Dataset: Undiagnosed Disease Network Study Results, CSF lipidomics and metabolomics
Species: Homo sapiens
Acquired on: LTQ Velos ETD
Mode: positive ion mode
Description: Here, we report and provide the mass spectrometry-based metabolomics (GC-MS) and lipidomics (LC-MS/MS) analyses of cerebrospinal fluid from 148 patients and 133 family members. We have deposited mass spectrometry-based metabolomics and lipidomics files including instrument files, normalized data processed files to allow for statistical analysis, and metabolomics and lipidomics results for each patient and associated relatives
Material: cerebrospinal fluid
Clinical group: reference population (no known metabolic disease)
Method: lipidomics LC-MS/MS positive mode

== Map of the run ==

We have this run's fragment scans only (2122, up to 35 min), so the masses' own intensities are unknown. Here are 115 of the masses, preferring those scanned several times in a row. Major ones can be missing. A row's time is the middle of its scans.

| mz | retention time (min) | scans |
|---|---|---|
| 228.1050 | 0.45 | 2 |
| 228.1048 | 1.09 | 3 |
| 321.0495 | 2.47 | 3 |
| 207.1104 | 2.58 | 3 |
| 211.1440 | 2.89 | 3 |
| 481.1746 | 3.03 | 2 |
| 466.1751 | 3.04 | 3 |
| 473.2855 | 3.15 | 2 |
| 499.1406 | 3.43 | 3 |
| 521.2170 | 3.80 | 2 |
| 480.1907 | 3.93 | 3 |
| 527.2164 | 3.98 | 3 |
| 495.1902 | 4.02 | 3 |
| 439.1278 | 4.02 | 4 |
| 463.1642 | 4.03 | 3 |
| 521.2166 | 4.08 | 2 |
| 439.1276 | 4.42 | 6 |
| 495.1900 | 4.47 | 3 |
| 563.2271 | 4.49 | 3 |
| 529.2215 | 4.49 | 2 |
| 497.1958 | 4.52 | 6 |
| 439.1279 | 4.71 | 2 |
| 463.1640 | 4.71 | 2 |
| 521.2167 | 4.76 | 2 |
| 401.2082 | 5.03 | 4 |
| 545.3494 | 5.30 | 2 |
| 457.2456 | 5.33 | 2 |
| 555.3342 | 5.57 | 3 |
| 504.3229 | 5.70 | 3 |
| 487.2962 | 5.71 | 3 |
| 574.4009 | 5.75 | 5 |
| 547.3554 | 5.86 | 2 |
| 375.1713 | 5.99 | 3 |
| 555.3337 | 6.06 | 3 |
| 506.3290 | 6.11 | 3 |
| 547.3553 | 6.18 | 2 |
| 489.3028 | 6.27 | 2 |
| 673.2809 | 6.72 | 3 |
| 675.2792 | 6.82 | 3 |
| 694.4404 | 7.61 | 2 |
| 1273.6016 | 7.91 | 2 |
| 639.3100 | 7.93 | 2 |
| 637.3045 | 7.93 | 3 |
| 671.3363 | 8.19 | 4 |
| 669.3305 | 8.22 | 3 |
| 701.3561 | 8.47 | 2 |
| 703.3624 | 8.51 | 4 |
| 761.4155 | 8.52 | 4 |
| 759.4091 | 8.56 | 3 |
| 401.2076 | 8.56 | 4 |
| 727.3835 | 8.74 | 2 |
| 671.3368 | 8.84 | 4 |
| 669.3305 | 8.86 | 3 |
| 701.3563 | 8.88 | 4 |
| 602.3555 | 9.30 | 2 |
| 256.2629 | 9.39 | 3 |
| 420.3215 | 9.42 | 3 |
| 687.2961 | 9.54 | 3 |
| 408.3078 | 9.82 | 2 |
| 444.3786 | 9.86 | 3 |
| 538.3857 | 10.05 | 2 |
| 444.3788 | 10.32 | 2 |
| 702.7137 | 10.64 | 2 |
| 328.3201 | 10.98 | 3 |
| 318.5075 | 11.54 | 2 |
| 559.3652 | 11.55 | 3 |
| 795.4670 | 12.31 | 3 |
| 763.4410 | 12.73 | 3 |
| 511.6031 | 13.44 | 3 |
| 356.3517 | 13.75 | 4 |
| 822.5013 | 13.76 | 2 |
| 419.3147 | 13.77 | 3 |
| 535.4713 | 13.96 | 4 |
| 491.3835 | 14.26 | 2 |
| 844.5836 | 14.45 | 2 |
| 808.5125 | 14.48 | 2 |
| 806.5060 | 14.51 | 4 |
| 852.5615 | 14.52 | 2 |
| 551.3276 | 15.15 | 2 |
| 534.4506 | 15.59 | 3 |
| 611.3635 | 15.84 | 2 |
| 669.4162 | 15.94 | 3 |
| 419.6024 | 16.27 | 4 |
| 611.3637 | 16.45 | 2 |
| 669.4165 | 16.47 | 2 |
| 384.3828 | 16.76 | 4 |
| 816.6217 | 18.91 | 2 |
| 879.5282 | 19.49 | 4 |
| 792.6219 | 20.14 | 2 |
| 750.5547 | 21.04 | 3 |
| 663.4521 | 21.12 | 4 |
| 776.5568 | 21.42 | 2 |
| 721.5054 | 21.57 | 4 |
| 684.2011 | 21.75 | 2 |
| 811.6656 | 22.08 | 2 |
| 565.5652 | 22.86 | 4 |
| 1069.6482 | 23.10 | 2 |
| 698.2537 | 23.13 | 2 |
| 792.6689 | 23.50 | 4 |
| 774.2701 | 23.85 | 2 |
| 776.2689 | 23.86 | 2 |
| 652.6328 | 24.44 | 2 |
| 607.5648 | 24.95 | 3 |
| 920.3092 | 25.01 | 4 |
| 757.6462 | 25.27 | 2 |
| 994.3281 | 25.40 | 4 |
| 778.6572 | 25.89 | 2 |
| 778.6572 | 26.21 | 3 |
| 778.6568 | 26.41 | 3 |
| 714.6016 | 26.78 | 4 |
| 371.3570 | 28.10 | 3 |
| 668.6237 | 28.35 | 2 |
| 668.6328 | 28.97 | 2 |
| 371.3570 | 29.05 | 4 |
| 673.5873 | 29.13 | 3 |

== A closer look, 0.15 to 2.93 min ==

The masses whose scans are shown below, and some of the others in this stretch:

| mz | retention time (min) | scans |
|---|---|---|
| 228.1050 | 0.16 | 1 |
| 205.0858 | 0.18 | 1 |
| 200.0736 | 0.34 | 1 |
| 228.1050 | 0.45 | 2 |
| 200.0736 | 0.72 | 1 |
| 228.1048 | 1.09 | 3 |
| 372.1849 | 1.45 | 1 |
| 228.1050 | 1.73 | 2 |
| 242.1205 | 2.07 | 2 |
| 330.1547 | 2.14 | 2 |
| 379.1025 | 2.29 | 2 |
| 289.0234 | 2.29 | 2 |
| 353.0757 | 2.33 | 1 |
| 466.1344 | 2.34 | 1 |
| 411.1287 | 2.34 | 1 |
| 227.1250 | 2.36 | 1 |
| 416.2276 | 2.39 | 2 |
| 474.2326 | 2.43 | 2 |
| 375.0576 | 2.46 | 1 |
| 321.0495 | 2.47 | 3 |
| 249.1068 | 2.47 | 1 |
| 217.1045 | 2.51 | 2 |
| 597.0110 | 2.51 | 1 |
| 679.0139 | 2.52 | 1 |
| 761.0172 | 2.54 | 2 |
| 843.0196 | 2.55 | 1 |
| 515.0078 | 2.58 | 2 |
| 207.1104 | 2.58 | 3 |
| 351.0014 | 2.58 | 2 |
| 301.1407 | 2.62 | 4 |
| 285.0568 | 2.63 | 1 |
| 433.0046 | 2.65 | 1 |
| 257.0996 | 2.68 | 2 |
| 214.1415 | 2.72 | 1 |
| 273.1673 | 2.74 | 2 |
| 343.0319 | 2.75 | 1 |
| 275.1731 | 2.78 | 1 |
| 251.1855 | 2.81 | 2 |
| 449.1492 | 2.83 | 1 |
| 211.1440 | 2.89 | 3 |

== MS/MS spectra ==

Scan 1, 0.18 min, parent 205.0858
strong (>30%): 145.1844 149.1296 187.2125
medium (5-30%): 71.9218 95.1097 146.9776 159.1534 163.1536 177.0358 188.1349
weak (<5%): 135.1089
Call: Tentative composition C12H13O3+. This scan alone may not settle the call. Much of the strong signal is not assigned to this ion.

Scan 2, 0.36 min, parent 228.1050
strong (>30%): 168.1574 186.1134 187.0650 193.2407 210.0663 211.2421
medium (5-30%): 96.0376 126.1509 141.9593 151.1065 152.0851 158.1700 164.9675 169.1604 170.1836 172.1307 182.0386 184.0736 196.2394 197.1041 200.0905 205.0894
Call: Fragments with one fitting formula: 151.1065 C5H15N2O3+.

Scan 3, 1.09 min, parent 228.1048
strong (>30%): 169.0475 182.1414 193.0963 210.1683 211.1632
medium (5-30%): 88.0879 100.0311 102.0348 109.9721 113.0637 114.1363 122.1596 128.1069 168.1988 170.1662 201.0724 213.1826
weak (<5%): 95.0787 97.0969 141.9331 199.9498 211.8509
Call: Fragments with one fitting formula: 102.0348 C7H4N+.

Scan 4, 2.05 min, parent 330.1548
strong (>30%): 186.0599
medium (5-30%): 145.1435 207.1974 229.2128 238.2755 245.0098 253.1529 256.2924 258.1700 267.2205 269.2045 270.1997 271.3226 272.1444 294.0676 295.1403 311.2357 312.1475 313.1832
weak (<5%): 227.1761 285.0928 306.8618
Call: Candidate ion formulas, none certain: C15H24NO7+, score 0.65. If right, neutral C15H23NO7, [M+H]+. Assuming C15H24NO7+: assigned ions: 312.1475 C15H22NO6+, 258.1700 C13H24NO4+, 186.0599 C4H12NO7+.

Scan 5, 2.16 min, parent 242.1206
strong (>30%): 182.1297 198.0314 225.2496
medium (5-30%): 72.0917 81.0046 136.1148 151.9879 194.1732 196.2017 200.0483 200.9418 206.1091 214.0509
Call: Tentative composition C12H20NO2S+. This scan alone may not settle the call. Much of the strong signal is not assigned to this ion.

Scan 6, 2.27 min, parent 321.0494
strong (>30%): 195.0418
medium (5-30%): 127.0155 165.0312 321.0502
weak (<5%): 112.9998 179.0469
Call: Candidate ion formulas, none certain: C15H8F3N2O3+, score 0.73; C8H19O9P2+, score 0.13. If right, neutral C15H7F3N2O3, [M+H]+. Assuming C15H8F3N2O3+: assigned product ions: 195.0418 C11H6F3+, 165.0312 C7H5N2O3+, 127.0155 C4H3N2O3+.

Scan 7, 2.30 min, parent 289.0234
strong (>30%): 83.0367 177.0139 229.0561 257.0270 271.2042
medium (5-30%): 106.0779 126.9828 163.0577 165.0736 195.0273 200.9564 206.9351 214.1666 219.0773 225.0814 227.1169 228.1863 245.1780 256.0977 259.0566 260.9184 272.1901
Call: The ion is C7H15O8P2+. This scan alone may not settle the call. Much of the strong signal is not assigned to this ion.

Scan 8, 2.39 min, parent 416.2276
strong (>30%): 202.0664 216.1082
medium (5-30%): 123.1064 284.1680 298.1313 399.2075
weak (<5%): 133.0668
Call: The ion is C20H34NO8+. This scan alone may not settle the call. Much of the strong signal is not assigned to this ion.

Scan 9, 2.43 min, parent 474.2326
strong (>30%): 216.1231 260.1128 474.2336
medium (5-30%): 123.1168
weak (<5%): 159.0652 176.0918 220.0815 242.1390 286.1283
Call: Tentative composition C22H36NO10+.
Annotated peaks: 474.2336 C22H36NO10+ precursor | 260.1128 C11H18NO6+ | 242.1390 C12H20NO4+ | 220.0815 C8H14NO6+ | 216.1231 C10H18NO4+ | 176.0918 C7H14NO4+ | 159.0652 C7H11O4+ | 123.1168 C9H15+

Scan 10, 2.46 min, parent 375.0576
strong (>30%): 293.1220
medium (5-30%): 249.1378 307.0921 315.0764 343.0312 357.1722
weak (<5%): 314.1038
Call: Tentative composition C9H22NaO10P2+. Another ion of the same compound would help confirm this.

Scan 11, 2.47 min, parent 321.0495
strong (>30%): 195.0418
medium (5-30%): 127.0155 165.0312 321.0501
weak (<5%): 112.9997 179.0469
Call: Candidate ion formulas, none certain: C15H8F3N2O3+, score 0.69; C8H19O9P2+, score 0.14. If right, neutral C15H7F3N2O3, [M+H]+. Assuming C15H8F3N2O3+: assigned product ions: 195.0418 C11H6F3+, 165.0312 C7H5N2O3+, 127.0155 C4H3N2O3+.

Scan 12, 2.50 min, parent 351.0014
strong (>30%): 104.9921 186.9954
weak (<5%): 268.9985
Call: Reads as salt cluster ion (C8H12O8Na5+).

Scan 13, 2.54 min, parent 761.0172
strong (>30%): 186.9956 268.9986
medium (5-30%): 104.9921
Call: Reads as salt cluster ion (C18H27O18Na10+).

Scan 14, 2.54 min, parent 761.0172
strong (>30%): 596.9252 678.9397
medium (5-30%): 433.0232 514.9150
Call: Reads as salt cluster ion (C18H27O18Na10+). This scan alone may not settle the call.

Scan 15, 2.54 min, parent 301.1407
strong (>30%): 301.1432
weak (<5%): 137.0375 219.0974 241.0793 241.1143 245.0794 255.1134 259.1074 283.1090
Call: Tentative composition C16H22NaO4+. This scan alone may not settle the call.

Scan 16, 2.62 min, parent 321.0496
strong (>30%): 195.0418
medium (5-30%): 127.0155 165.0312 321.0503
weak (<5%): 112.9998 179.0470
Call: Candidate ion formulas, none certain: C15H8F3N2O3+, score 0.69; C8H19O9P2+, score 0.13. If right, neutral C15H7F3N2O3, [M+H]+. Assuming C15H8F3N2O3+: assigned product ions: 195.0418 C11H6F3+, 165.0312 C7H5N2O3+, 127.0155 C4H3N2O3+.

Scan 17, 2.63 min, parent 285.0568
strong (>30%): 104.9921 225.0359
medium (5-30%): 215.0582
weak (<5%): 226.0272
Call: Mass differences fit C2H4O2 to 225.0359, C6H12O6 to 104.9921. Candidate ion formulas, none certain: C8H17N2O5S2+, score 0.16.

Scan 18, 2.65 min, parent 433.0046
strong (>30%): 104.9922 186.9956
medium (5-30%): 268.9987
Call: Reads as salt cluster ion (C10H15O10Na6+).

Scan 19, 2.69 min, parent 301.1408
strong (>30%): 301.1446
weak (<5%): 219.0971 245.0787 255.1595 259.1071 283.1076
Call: Tentative composition C16H22NaO4+.

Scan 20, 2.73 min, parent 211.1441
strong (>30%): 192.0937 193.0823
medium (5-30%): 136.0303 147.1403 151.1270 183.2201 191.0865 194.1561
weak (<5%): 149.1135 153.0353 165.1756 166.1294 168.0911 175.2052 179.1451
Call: The ion is C11H19N2O2+. This scan alone may not settle the call. Much of the strong signal is not assigned to this ion.

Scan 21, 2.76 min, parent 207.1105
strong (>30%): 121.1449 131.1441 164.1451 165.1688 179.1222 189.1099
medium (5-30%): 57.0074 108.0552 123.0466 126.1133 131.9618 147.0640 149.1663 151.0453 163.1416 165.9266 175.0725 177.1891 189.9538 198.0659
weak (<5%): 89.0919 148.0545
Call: Not annotated.

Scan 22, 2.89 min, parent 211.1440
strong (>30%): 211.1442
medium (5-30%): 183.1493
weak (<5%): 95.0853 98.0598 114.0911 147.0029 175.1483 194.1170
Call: Tentatively Cyclo(proline-leucine), CC(C)CC1NC(=O)C2CCCN2C1=O or a related isomer (C11H18N2O2, [M+H]+).
Annotated peaks: 211.1442 C11H19N2O2+ precursor | 194.1170 C11H16NO2+ | 183.1493 C10H19N2O+ | 114.0911 C6H12NO+ | 98.0598 C5H8NO+ | 95.0853 C7H11+

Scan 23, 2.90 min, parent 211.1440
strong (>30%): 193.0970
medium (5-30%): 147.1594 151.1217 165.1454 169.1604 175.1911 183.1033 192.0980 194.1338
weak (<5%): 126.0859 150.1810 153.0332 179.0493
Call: The ion is C11H19N2O2+. This scan alone may not settle the call. Much of the strong signal is not assigned to this ion.

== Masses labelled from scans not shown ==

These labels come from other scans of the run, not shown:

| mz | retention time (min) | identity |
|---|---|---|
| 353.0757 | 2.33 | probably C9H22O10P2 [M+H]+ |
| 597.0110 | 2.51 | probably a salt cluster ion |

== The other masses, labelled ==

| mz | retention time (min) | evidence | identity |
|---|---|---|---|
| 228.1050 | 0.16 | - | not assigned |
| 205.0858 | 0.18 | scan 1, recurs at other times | tentatively C12H13O3+ (the spectrum may be mixed) (perhaps background, or a peak's tail) |
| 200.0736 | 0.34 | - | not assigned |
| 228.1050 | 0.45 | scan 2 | not assigned |
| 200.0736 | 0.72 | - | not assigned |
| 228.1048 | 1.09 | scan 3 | not assigned |
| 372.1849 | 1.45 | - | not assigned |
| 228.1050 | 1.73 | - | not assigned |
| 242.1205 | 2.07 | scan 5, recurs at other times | tentatively C12H20NO2S+ (the spectrum may be mixed) (perhaps background, or a peak's tail) |
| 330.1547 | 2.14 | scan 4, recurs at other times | not assigned (perhaps background, or a peak's tail) |
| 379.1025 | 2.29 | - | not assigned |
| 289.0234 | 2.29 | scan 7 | probably C7H15O8P2+ (the spectrum may be mixed) |
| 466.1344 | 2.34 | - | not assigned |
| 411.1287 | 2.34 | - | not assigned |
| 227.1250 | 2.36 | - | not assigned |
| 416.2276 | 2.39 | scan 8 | probably C20H34NO8+ (the spectrum may be mixed) |
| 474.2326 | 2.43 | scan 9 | tentatively C22H36NO10+ |
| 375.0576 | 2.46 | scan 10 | tentatively C9H22NaO10P2+ |
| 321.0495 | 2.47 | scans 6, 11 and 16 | not assigned |
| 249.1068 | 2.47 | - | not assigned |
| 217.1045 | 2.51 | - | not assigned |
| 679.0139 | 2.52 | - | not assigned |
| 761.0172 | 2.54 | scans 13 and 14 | probably a salt cluster ion |
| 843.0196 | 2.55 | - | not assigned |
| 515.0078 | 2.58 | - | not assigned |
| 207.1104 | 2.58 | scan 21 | not assigned |
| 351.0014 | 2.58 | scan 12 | probably a salt cluster ion |
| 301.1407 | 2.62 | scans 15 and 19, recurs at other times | tentatively C16H22NaO4+ (perhaps background, or a peak's tail) |
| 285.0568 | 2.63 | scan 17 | not assigned |
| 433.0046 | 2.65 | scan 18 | probably a salt cluster ion |
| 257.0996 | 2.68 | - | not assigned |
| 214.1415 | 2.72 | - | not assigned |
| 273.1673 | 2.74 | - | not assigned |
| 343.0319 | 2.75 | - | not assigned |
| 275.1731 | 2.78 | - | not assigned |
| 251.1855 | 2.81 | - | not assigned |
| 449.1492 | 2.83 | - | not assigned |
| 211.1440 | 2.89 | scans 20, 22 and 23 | tentatively Cyclo(proline-leucine) or an isomer, C11H18N2O2 [M+H]+ |